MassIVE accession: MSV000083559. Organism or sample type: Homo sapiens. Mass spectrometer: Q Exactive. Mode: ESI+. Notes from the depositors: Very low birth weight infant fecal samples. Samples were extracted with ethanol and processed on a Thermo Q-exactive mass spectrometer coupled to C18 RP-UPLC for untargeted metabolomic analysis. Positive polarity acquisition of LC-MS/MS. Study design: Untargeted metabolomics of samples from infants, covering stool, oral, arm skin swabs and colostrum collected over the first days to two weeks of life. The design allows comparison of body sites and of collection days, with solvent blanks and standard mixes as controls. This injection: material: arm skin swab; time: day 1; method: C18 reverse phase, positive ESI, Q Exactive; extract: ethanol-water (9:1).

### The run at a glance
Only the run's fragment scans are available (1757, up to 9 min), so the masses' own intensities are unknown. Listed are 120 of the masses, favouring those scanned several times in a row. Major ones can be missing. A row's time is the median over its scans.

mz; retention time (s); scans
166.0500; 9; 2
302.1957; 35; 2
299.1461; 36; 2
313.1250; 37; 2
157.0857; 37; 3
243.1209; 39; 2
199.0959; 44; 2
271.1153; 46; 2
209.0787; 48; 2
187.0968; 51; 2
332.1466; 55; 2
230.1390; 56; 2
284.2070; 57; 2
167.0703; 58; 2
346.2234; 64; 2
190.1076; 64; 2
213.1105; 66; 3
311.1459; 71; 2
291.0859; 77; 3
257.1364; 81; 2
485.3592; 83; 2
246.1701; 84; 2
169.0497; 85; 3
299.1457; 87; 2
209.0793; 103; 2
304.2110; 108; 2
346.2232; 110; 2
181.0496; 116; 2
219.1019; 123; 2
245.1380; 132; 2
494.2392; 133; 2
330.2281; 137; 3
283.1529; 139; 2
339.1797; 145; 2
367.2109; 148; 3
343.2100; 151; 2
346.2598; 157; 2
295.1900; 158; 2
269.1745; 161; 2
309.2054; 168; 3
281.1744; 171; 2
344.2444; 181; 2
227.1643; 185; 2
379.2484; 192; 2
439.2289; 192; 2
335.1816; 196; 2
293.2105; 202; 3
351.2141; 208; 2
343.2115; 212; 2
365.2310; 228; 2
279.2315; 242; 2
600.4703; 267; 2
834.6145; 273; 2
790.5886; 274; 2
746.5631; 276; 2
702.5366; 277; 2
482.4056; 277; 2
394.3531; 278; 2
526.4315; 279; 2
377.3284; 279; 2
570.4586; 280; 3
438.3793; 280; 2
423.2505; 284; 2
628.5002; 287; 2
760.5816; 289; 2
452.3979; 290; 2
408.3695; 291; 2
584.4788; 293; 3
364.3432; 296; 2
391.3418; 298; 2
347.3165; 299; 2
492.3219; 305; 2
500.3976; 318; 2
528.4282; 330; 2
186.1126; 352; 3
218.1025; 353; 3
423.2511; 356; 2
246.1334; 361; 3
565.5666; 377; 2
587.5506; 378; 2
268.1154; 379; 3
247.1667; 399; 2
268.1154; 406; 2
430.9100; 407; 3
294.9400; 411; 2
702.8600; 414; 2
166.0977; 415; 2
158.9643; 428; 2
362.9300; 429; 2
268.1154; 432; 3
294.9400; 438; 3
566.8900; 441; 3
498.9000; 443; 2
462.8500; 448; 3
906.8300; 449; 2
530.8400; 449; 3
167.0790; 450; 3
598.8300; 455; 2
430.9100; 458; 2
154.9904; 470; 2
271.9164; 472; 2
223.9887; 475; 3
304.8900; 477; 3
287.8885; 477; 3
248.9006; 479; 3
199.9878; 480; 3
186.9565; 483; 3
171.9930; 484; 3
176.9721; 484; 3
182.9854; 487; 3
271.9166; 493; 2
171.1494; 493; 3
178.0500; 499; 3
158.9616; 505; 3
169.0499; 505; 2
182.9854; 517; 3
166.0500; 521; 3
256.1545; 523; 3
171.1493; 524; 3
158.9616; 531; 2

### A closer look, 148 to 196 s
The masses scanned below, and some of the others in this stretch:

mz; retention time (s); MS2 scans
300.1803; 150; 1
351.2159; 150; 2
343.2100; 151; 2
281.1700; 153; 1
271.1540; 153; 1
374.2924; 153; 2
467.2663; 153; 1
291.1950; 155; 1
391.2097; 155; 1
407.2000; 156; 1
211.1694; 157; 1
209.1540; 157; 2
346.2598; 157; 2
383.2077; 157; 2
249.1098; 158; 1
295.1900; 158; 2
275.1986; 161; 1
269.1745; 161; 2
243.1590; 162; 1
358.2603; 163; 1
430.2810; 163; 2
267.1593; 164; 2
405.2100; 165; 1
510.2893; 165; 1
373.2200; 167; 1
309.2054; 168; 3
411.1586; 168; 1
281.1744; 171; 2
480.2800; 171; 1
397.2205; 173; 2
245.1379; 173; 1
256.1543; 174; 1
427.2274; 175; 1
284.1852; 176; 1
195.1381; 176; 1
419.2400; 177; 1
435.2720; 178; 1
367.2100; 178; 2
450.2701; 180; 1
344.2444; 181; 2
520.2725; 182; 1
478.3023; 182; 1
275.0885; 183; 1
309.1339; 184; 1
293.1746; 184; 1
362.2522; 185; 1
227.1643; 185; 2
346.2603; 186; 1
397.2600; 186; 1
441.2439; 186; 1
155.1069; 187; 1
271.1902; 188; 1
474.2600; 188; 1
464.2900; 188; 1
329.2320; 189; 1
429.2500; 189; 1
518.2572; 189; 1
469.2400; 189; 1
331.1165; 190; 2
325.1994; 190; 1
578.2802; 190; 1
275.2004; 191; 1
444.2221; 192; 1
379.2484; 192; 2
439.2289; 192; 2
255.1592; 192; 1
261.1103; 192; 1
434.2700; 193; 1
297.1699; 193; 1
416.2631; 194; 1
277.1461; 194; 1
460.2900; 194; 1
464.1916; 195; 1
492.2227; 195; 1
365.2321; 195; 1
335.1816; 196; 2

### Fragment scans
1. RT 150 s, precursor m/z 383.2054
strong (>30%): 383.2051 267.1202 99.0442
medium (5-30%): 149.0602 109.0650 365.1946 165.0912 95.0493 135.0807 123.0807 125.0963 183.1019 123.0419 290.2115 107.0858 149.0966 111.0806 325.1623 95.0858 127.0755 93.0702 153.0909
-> Tentative composition C20H31O7+. A better scan would help confirm this. Estimated probability 0.75.
Peak assignments:
  93.0702 C7H9+
  95.0493 C6H7O+
  95.0858 C7H11+
  99.0442 C5H7O2+
  107.0858 C8H11+
  109.0650 C7H9O+
  111.0806 C7H11O+
  125.0963 C8H13O+
  127.0755 C7H11O2+
  135.0807 C9H11O+
  149.0602 C9H9O2+
  149.0966 C10H13O+
  153.0909 C9H13O2+
  165.0912 C10H13O2+
  183.1019 C10H15O3+
  365.1946 C20H29O6+ loss of H2O
  383.2051 precursor

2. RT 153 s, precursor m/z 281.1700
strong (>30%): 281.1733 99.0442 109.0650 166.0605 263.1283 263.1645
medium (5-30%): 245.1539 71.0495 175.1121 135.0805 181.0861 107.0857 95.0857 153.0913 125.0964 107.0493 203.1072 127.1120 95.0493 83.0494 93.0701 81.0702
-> Tentative composition C11H25N2O6+. Another ion of the same compound would help confirm this. Estimated probability 0.68.
Peak assignments:
  71.0495 C4H7O+
  81.0702 C6H9+
  83.0494 C5H7O+
  93.0701 C7H9+
  95.0493 C6H7O+
  95.0857 C7H11+
  99.0442 C5H7O2+
  107.0493 C7H7O+
  107.0857 C8H11+
  109.0650 C7H9O+
  125.0964 C8H13O+
  127.1120 C8H15O+
  135.0805 C9H11O+
  153.0913 C9H13O2+
  181.0861 C10H13O3+
  281.1733 precursor

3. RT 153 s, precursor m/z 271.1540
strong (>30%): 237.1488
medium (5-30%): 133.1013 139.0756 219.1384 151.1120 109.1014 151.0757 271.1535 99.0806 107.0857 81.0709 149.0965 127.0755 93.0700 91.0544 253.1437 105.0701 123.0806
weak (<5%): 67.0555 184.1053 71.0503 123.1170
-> Tentative composition C14H23O5+. A better scan would help confirm this.

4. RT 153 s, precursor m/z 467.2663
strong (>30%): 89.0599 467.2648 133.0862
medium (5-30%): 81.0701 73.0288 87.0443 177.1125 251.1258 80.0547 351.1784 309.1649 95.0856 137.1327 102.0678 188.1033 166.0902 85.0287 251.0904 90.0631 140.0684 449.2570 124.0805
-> Small ions: 137.1327 C10H17+, 95.0856 C7H11+, 89.0599 C4H9O2+, 87.0443 C4H7O2+, 85.0287 C4H5O2+, 81.0701 C6H9+, 73.0288 C3H5O2+.

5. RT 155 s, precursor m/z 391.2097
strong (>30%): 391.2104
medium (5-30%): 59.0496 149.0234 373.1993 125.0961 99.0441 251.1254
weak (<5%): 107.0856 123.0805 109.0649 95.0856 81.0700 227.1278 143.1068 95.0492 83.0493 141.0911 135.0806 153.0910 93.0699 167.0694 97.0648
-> Tentative composition C20H32NaO6+. A better scan would help confirm this. Estimated probability 0.66.
Peak assignments:
  59.0496 C3H7O+
  81.0700 C6H9+
  83.0493 C5H7O+
  93.0699 C7H9+
  95.0492 C6H7O+
  95.0856 C7H11+
  97.0648 C6H9O+
  99.0441 C5H7O2+
  107.0856 C8H11+
  109.0649 C7H9O+
  125.0961 C8H13O+
  135.0806 C9H11O+
  141.0911 C8H13O2+
  143.1068 C8H15O2+
  149.0234 C8H5O3+
  153.0910 C9H13O2+
  167.0694 C9H11O3+
  227.1278 C12H19O4+
  251.1254 C12H20NaO4+
  373.1993 C20H30NaO5+ loss of H2O
  391.2104 precursor

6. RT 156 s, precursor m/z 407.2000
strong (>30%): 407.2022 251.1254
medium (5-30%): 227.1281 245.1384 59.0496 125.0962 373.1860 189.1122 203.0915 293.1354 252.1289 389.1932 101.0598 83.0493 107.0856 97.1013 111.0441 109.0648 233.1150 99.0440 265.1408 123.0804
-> Small ions: 107.0856 C8H11+, 97.1013 C7H13+, 59.0496 C3H7O+. Ranked ion formulas (unconfirmed): C17H31N2O9+ 0.17.

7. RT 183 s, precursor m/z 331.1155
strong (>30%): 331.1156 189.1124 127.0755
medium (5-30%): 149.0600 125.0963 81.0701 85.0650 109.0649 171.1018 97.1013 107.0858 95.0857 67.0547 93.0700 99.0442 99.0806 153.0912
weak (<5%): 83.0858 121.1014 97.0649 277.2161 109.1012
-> C16H20NaO6+; most likely C16H20O6 as [M+Na]+. No structure assigned. Another ion of the same compound would help confirm this. Estimated probability 0.92.
Peak assignments:
  67.0547 C5H7+
  81.0701 C6H9+
  83.0858 C6H11+
  85.0650 C5H9O+
  93.0700 C7H9+
  95.0857 C7H11+
  97.0649 C6H9O+
  97.1013 C7H13+
  99.0442 C5H7O2+
  99.0806 C6H11O+
  107.0858 C8H11+
  109.0649 C7H9O+
  109.1012 C8H13+
  121.1014 C9H13+
  125.0963 C8H13O+
  127.0755 C7H11O2+
  149.0600 C9H9O2+
  153.0912 C9H13O2+
  171.1018 C9H15O3+
  189.1124 C9H17O4+
  331.1156 precursor

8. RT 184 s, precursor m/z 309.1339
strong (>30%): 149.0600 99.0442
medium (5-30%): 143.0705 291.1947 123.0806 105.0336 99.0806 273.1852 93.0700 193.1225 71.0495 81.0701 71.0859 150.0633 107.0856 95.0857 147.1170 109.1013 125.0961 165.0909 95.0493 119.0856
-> C16H21O6+; most likely C16H20O6 as [M+H]+. No structure assigned. Estimated probability 0.97.
Peak assignments:
  71.0495 C4H7O+
  71.0859 C5H11+
  81.0701 C6H9+
  93.0700 C7H9+
  95.0493 C6H7O+
  95.0857 C7H11+
  99.0442 C5H7O2+
  99.0806 C6H11O+
  105.0336 C7H5O+
  107.0856 C8H11+
  109.1013 C8H13+
  119.0856 C9H11+
  125.0961 C8H13O+
  143.0705 C7H11O3+
  147.1170 C11H15+
  149.0600 C9H9O2+
  165.0909 C10H13O2+
  193.1225 C12H17O2+
Candidates for C16H20O6 [M+H]+, with the chance of each:
  CC(=O)CCC(=O)OCCOCCOC(=O)c1ccccc1 (in silico) (0.21)
  something else (0.79)

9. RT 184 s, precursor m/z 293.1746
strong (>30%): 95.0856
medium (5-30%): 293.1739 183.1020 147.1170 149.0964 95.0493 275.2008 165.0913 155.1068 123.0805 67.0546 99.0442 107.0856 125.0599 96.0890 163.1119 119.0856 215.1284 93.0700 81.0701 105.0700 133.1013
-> Composition C17H25O4+; not identified further. Estimated probability 0.99.
Peak assignments:
  67.0546 C5H7+
  81.0701 C6H9+
  93.0700 C7H9+
  95.0493 C6H7O+
  95.0856 C7H11+
  99.0442 C5H7O2+
  105.0700 C8H9+
  107.0856 C8H11+
  119.0856 C9H11+
  125.0599 C7H9O2+
  133.1013 C10H13+
  147.1170 C11H15+
  149.0964 C10H13O+
  155.1068 C9H15O2+
  163.1119 C11H15O+
  165.0913 C10H13O2+
  183.1020 C10H15O3+
  215.1284 C11H19O4+ loss of C6H6
  293.1739 precursor

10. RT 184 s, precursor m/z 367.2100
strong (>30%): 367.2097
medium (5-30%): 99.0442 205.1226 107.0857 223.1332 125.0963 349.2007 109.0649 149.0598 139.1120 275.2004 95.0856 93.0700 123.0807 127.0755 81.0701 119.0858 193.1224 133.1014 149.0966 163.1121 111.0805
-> C18H32NaO6+; most likely C18H32O6 as [M+Na]+. No structure assigned. Another ion of the same compound would help confirm this. Estimated probability 0.93.
Peak assignments:
  81.0701 C6H9+
  93.0700 C7H9+
  95.0856 C7H11+
  99.0442 C5H7O2+
  107.0857 C8H11+
  109.0649 C7H9O+
  111.0805 C7H11O+
  119.0858 C9H11+
  125.0963 C8H13O+
  127.0755 C7H11O2+
  133.1014 C10H13+
  139.1120 C9H15O+
  149.0598 C9H9O2+
  149.0966 C10H13O+
  163.1121 C11H15O+
  193.1224 C12H17O2+
  223.1332 C13H19O3+
  349.2007 C18H30NaO5+ loss of H2O
  367.2097 precursor

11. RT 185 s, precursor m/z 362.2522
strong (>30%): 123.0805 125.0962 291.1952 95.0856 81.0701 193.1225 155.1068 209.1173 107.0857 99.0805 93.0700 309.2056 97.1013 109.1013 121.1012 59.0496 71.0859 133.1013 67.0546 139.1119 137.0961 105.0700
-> C18H36NO6+; most likely C18H32O6 as [M+NH4]+. No structure assigned. Estimated probability 0.99.
Peak assignments:
  59.0496 C3H7O+
  67.0546 C5H7+
  71.0859 C5H11+
  81.0701 C6H9+
  93.0700 C7H9+
  95.0856 C7H11+
  97.1013 C7H13+
  99.0805 C6H11O+
  105.0700 C8H9+
  107.0857 C8H11+
  109.1013 C8H13+
  121.1012 C9H13+
  125.0962 C8H13O+
  133.1013 C10H13+
  137.0961 C9H13O+
  139.1119 C9H15O+
  155.1068 C9H15O2+
  193.1225 C12H17O2+
  291.1952 C18H27O3+
  309.2056 C18H29O4+ loss of 2 H2O + NH3

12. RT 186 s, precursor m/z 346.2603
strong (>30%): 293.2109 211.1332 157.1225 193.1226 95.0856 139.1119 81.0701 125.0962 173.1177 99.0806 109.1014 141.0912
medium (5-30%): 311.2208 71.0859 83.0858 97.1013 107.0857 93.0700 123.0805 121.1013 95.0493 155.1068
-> C18H36NO5+; most likely C18H32O5 as [M+NH4]+. No structure assigned. Estimated probability 0.93.
Peak assignments:
  71.0859 C5H11+
  81.0701 C6H9+
  83.0858 C6H11+
  93.0700 C7H9+
  95.0493 C6H7O+
  95.0856 C7H11+
  97.1013 C7H13+
  99.0806 C6H11O+
  107.0857 C8H11+
  109.1014 C8H13+
  121.1013 C9H13+
  125.0962 C8H13O+
  139.1119 C9H15O+
  141.0912 C8H13O2+
  155.1068 C9H15O2+
  157.1225 C9H17O2+
  173.1177 C9H17O3+
  293.2109 C18H29O3+ loss of 2 H2O + NH3
  311.2208 C18H31O4+ loss of H2O + NH3

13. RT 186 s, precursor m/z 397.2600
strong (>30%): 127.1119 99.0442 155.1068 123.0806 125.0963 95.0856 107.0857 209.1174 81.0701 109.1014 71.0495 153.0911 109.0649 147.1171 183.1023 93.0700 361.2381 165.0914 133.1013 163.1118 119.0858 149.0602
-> Composition C22H37O6+; not identified further. Another ion of the same compound would help confirm this. Estimated probability 0.94.
Peak assignments:
  71.0495 C4H7O+
  81.0701 C6H9+
  93.0700 C7H9+
  95.0856 C7H11+
  99.0442 C5H7O2+
  107.0857 C8H11+
  109.0649 C7H9O+
  109.1014 C8H13+
  119.0858 C9H11+
  125.0963 C8H13O+
  127.1119 C8H15O+
  133.1013 C10H13+
  147.1171 C11H15+
  149.0602 C9H9O2+
  153.0911 C9H13O2+
  155.1068 C9H15O2+
  163.1118 C11H15O+
  165.0914 C10H13O2+
  183.1023 C10H15O3+
  209.1174 C12H17O3+
  361.2381 C22H33O4+ loss of 2 H2O

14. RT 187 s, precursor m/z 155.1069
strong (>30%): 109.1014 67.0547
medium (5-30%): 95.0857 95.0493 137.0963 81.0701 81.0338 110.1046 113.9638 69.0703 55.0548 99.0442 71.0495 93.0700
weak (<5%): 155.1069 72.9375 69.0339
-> Composition C9H15O2+; not identified further. Estimated probability 1.00.
Peak assignments:
  55.0548 C4H7+
  67.0547 C5H7+ loss of C4H8O2
  69.0339 C4H5O+ loss of C5H10O
  69.0703 C5H9+ loss of C4H6O2
  71.0495 C4H7O+ loss of C5H8O
  81.0338 C5H5O+ loss of C4H10O
  81.0701 C6H9+ loss of C3H6O2
  93.0700 C7H9+ loss of C2H6O2
  95.0493 C6H7O+ loss of C3H8O
  95.0857 C7H11+ loss of C2H4O2
  99.0442 C5H7O2+ loss of C4H8
  109.1014 C8H13+ loss of CH2O2
  137.0963 C9H13O+ loss of H2O
  155.1069 precursor

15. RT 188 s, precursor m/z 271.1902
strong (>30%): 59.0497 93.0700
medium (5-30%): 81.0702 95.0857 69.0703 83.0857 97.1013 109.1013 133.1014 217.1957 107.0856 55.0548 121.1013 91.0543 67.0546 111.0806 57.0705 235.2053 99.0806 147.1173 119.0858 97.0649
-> C15H27O4+; most likely C15H26O4 as [M+H]+. No structure assigned. Estimated probability 0.92.
Peak assignments:
  55.0548 C4H7+
  57.0705 C4H9+
  59.0497 C3H7O+
  67.0546 C5H7+
  69.0703 C5H9+
  81.0702 C6H9+
  83.0857 C6H11+
  91.0543 C7H7+
  93.0700 C7H9+
  95.0857 C7H11+
  97.0649 C6H9O+
  97.1013 C7H13+
  99.0806 C6H11O+
  107.0856 C8H11+
  109.1013 C8H13+
  111.0806 C7H11O+
  119.0858 C9H11+
  121.1013 C9H13+
  133.1014 C10H13+
  147.1173 C11H15+

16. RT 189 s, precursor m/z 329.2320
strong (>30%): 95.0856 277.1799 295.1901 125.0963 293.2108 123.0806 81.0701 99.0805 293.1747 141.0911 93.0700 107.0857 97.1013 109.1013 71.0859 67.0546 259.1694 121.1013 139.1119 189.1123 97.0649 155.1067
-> Appears at about the same time as scan 12, and together they fit one molecule, C18H32O5, as [M+NH4]+ there and [M+H]+ here. The ion is then C18H33O5+.
Peak assignments:
  67.0546 C5H7+
  71.0859 C5H11+
  81.0701 C6H9+
  93.0700 C7H9+
  95.0856 C7H11+
  97.0649 C6H9O+
  97.1013 C7H13+
  99.0805 C6H11O+
  107.0857 C8H11+
  109.1013 C8H13+
  121.1013 C9H13+
  125.0963 C8H13O+
  139.1119 C9H15O+
  141.0911 C8H13O2+
  155.1067 C9H15O2+
  189.1123 C9H17O4+
  259.1694 C17H23O2+
  277.1799 C17H25O3+
  293.2108 C18H29O3+ loss of 2 H2O
  295.1901 C17H27O4+

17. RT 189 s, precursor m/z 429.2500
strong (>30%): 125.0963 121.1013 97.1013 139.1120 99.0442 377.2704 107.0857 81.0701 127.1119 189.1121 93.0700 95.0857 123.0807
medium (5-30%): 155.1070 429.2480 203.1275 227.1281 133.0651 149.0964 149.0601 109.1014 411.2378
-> Composition C22H37O8+; not identified further. Estimated probability 0.98.
Peak assignments:
  81.0701 C6H9+
  93.0700 C7H9+
  95.0857 C7H11+
  97.1013 C7H13+
  99.0442 C5H7O2+
  107.0857 C8H11+
  109.1014 C8H13+
  121.1013 C9H13+
  125.0963 C8H13O+
  127.1119 C8H15O+
  133.0651 C9H9O+
  139.1120 C9H15O+
  149.0601 C9H9O2+
  149.0964 C10H13O+
  155.1070 C9H15O2+
  189.1121 C9H17O4+
  203.1275 C10H19O4+
  227.1281 C12H19O4+
  411.2378 C22H35O7+ loss of H2O
  429.2480 precursor

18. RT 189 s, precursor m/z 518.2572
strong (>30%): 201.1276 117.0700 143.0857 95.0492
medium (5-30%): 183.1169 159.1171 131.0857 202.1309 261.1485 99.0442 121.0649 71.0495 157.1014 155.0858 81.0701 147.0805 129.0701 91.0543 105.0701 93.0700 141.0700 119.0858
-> C24H40NO11+; most likely C24H36O11 as [M+NH4]+. No structure assigned. Estimated probability 0.96.
Peak assignments:
  71.0495 C4H7O+
  81.0701 C6H9+
  91.0543 C7H7+
  93.0700 C7H9+
  95.0492 C6H7O+
  99.0442 C5H7O2+
  105.0701 C8H9+
  117.0700 C9H9+
  119.0858 C9H11+
  121.0649 C8H9O+
  129.0701 C10H9+
  131.0857 C10H11+
  141.0700 C11H9+
  143.0857 C11H11+
  147.0805 C10H11O+
  155.0858 C12H11+
  157.1014 C12H13+
  159.1171 C12H15+
  183.1169 C14H15+
  201.1276 C14H17O+
  261.1485 C16H21O3+

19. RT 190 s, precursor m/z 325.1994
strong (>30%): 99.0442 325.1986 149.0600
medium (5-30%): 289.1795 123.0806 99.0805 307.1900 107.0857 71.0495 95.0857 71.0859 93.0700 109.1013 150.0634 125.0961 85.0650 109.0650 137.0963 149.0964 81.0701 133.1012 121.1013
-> Composition C18H29O5+; not identified further. Estimated probability 0.96.
Peak assignments:
  71.0495 C4H7O+
  71.0859 C5H11+
  81.0701 C6H9+
  85.0650 C5H9O+
  93.0700 C7H9+
  95.0857 C7H11+
  99.0442 C5H7O2+
  99.0805 C6H11O+
  107.0857 C8H11+
  109.0650 C7H9O+
  109.1013 C8H13+
  121.1013 C9H13+
  125.0961 C8H13O+
  133.1012 C10H13+
  137.0963 C9H13O+
  149.0600 C9H9O2+
  149.0964 C10H13O+
  289.1795 C18H25O3+ loss of 2 H2O
  307.1900 C18H27O4+ loss of H2O
  325.1986 precursor

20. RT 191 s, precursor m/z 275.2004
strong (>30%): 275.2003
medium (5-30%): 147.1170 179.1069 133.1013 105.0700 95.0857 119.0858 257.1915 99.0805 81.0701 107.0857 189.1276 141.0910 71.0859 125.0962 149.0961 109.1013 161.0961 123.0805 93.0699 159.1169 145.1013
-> Composition C18H27O2+; not identified further. Estimated probability 1.00.
Peak assignments:
  71.0859 C5H11+
  81.0701 C6H9+
  93.0699 C7H9+
  95.0857 C7H11+
  99.0805 C6H11O+
  105.0700 C8H9+
  107.0857 C8H11+
  109.1013 C8H13+
  119.0858 C9H11+
  125.0962 C8H13O+
  133.1013 C10H13+
  141.0910 C8H13O2+
  145.1013 C11H13+
  147.1170 C11H15+
  149.0961 C10H13O+
  159.1169 C12H15+
  161.0961 C11H13O+
  179.1069 C11H15O2+ loss of C7H12
  189.1276 C13H17O+ loss of C5H10O
  257.1915 C18H25O+ loss of H2O
  275.2003 precursor

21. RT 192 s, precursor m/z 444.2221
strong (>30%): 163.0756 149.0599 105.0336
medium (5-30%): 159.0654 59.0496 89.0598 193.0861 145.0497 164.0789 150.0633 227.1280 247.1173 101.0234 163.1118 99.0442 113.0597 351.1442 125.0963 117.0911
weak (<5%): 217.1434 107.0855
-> C21H34NO9+; most likely C21H30O9 as [M+NH4]+. No structure assigned. Estimated probability 0.95. Likely class: Benzene and substituted derivatives.
Peak assignments:
  59.0496 C3H7O+
  89.0598 C4H9O2+
  99.0442 C5H7O2+
  101.0234 C4H5O3+
  105.0336 C7H5O+
  107.0855 C8H11+
  113.0597 C6H9O2+
  117.0911 C6H13O2+
  125.0963 C8H13O+
  145.0497 C6H9O4+
  149.0599 C9H9O2+
  159.0654 C7H11O4+
  163.0756 C10H11O2+
  163.1118 C11H15O+
  193.0861 C11H13O3+
  217.1434 C11H21O4+
  227.1280 C12H19O4+
  247.1173 C11H19O6+
  351.1442 C18H23O7+

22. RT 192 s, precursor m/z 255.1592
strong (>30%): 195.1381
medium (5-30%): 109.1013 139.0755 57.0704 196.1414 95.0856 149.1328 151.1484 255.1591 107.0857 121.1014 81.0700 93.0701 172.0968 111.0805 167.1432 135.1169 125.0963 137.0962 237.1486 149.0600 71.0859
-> Composition C14H23O4+; not identified further. Estimated probability 0.99.
Peak assignments:
  57.0704 C4H9+
  71.0859 C5H11+
  81.0700 C6H9+
  93.0701 C7H9+
  95.0856 C7H11+
  107.0857 C8H11+
  109.1013 C8H13+
  111.0805 C7H11O+
  121.1014 C9H13+
  125.0963 C8H13O+
  135.1169 C10H15+
  137.0962 C9H13O+
  139.0755 C8H11O2+
  149.1328 C11H17+
  151.1484 C11H19+
  167.1432 C11H19O+ loss of C3H4O3
  195.1381 C12H19O2+ loss of C2H4O2
  237.1486 C14H21O3+ loss of H2O
  255.1591 precursor

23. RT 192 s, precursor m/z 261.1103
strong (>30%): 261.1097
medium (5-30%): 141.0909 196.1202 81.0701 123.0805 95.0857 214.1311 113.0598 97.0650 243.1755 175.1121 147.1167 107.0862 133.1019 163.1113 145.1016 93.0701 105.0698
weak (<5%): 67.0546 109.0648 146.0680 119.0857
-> Composition C13H18NaO4+; not identified further. Another ion of the same compound would help confirm this. Estimated probability 0.91.
Peak assignments:
  67.0546 C5H7+
  81.0701 C6H9+
  93.0701 C7H9+
  95.0857 C7H11+
  97.0650 C6H9O+
  105.0698 C8H9+
  107.0862 C8H11+
  109.0648 C7H9O+
  113.0598 C6H9O2+
  119.0857 C9H11+
  133.1019 C10H13+
  141.0909 C8H13O2+
  145.1016 C11H13+
  147.1167 C11H15+
  163.1113 C11H15O+ loss of C2H3NaO3
  175.1121 C12H15O+ loss of CH3NaO3
  261.1097 precursor

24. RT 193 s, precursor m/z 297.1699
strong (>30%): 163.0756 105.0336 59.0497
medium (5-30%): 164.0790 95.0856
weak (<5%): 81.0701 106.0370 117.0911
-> C16H25O5+; most likely C16H24O5 as [M+H]+. No structure assigned. Estimated probability 0.94.
Peak assignments:
  59.0497 C3H7O+
  81.0701 C6H9+
  95.0856 C7H11+
  105.0336 C7H5O+
  117.0911 C6H13O2+
  163.0756 C10H11O2+
Candidates for C16H24O5 [M+H]+, with the chance of each:
  CC(CO)OCC(C)OCC(C)OC(=O)c1ccccc1 (0.19)
  2-[2-(2-hydroxypropoxy)propoxy]propyl benzoate, CC(O)COC(C)COC(C)COC(=O)c1ccccc1 (0.05)
  something else (0.76)

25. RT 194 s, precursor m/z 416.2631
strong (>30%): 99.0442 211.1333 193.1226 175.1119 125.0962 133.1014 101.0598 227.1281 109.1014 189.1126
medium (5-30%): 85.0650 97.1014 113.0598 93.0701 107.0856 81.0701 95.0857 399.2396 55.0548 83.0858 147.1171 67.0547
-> C21H38NO7+; most likely C21H34O7 as [M+NH4]+. No structure assigned. Estimated probability 0.97.
Peak assignments:
  55.0548 C4H7+
  67.0547 C5H7+
  81.0701 C6H9+
  83.0858 C6H11+
  85.0650 C5H9O+
  93.0701 C7H9+
  95.0857 C7H11+
  97.1014 C7H13+
  99.0442 C5H7O2+
  101.0598 C5H9O2+
  107.0856 C8H11+
  109.1014 C8H13+
  113.0598 C6H9O2+
  125.0962 C8H13O+
  133.1014 C10H13+
  147.1171 C11H15+
  175.1119 C12H15O+
  189.1126 C9H17O4+
  193.1226 C12H17O2+
  211.1333 C12H19O3+
  227.1281 C12H19O4+
  399.2396 C21H35O7+ loss of NH3

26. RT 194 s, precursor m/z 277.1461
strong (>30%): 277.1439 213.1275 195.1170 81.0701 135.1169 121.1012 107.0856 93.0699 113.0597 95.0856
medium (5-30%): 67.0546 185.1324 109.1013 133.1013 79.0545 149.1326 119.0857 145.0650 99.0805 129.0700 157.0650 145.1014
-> Composition C16H21O4+; not identified further. Estimated probability 0.95.
Peak assignments:
  67.0546 C5H7+
  79.0545 C6H7+
  81.0701 C6H9+
  93.0699 C7H9+
  95.0856 C7H11+
  99.0805 C6H11O+
  107.0856 C8H11+
  109.1013 C8H13+
  113.0597 C6H9O2+
  119.0857 C9H11+
  121.1012 C9H13+
  129.0700 C10H9+
  133.1013 C10H13+
  135.1169 C10H15+
  145.0650 C10H9O+
  145.1014 C11H13+
  149.1326 C11H17+
  157.0650 C11H9O+
  185.1324 C14H17+ loss of C2H4O4
  195.1170 C15H15+
  213.1275 C15H17O+ loss of CH2O2 + H2O
  277.1439 precursor

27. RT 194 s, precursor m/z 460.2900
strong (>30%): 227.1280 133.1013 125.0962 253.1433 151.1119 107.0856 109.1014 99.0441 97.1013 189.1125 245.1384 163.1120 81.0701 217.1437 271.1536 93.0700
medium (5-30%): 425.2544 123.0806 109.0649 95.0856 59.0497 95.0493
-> C23H42NO8+; most likely C23H38O8 as [M+NH4]+. No structure assigned. Estimated probability 0.92.
Peak assignments:
  59.0497 C3H7O+
  81.0701 C6H9+
  93.0700 C7H9+
  95.0493 C6H7O+
  95.0856 C7H11+
  97.1013 C7H13+
  99.0441 C5H7O2+
  107.0856 C8H11+
  109.0649 C7H9O+
  109.1014 C8H13+
  125.0962 C8H13O+
  133.1013 C10H13+
  151.1119 C10H15O+
  163.1120 C11H15O+
  189.1125 C9H17O4+
  217.1437 C11H21O4+
  227.1280 C12H19O4+
  245.1384 C12H21O5+
  253.1433 C14H21O4+
  271.1536 C14H23O5+
  425.2544 C23H37O7+ loss of H2O + NH3

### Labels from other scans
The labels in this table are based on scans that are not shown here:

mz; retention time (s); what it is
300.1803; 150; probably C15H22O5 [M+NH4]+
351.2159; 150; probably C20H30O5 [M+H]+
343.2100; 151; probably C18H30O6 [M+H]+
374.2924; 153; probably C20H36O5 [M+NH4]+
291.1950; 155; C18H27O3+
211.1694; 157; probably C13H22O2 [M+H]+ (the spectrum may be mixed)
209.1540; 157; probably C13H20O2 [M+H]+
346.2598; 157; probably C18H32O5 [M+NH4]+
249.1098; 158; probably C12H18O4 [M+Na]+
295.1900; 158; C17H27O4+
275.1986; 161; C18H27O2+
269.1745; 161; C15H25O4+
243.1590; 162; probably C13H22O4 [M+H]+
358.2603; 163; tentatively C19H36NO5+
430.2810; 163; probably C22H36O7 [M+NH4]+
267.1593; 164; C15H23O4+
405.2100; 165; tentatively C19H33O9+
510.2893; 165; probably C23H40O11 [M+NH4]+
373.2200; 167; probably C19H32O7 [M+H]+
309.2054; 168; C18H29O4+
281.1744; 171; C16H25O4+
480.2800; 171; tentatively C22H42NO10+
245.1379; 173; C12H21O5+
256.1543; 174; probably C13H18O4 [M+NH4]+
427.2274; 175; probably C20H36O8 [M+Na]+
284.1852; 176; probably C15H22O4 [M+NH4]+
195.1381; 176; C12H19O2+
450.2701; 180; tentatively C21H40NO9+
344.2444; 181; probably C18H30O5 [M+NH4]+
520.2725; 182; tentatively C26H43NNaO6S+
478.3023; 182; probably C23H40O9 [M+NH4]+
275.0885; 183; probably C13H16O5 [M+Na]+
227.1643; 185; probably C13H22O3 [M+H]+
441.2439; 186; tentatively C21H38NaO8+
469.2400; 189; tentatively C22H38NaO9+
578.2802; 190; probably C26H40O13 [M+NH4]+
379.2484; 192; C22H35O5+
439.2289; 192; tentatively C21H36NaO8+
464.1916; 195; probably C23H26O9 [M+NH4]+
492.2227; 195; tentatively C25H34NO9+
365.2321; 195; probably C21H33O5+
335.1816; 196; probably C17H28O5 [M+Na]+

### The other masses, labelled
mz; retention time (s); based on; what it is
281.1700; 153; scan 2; tentatively C11H25N2O6+
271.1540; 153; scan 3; tentatively C14H23O5+
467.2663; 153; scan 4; unlabelled
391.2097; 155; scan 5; tentatively C20H32NaO6+
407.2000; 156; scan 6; unlabelled
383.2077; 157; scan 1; tentatively C20H31O7+
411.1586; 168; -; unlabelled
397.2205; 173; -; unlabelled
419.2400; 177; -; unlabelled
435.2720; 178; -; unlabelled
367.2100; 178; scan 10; probably C18H32O6 [M+Na]+
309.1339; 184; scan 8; probably C16H20O6 [M+H]+
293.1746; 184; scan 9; C17H25O4+
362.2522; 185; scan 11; probably C18H32O6 [M+NH4]+
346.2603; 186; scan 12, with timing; probably [M+NH4]+ of the molecule that gives 329.2320 (C18H32O5)
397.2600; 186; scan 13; probably C22H37O6+
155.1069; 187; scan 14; C9H15O2+
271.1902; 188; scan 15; probably C15H26O4 [M+H]+
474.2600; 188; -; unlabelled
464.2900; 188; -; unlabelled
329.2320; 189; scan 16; probably C18H32O5 [M+H]+
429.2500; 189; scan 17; C22H37O8+
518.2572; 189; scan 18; probably C24H36O11 [M+NH4]+
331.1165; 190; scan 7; probably C16H20O6 [M+Na]+
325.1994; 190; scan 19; C18H29O5+
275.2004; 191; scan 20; C18H27O2+
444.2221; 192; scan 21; probably C21H30O9 [M+NH4]+
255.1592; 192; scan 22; C14H23O4+
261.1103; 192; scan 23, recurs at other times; probably C13H18NaO4+ (perhaps background, or a peak's tail)
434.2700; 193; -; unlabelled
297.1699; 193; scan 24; probably C16H24O5 [M+H]+
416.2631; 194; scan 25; probably C21H34O7 [M+NH4]+
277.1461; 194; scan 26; C16H21O4+
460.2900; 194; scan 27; probably C23H38O8 [M+NH4]+

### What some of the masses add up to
- At 189 s, 2 masses probably come from one molecule, C18H32O5: 329.2320 [M+H]+ and 346.2603 [M+NH4]+.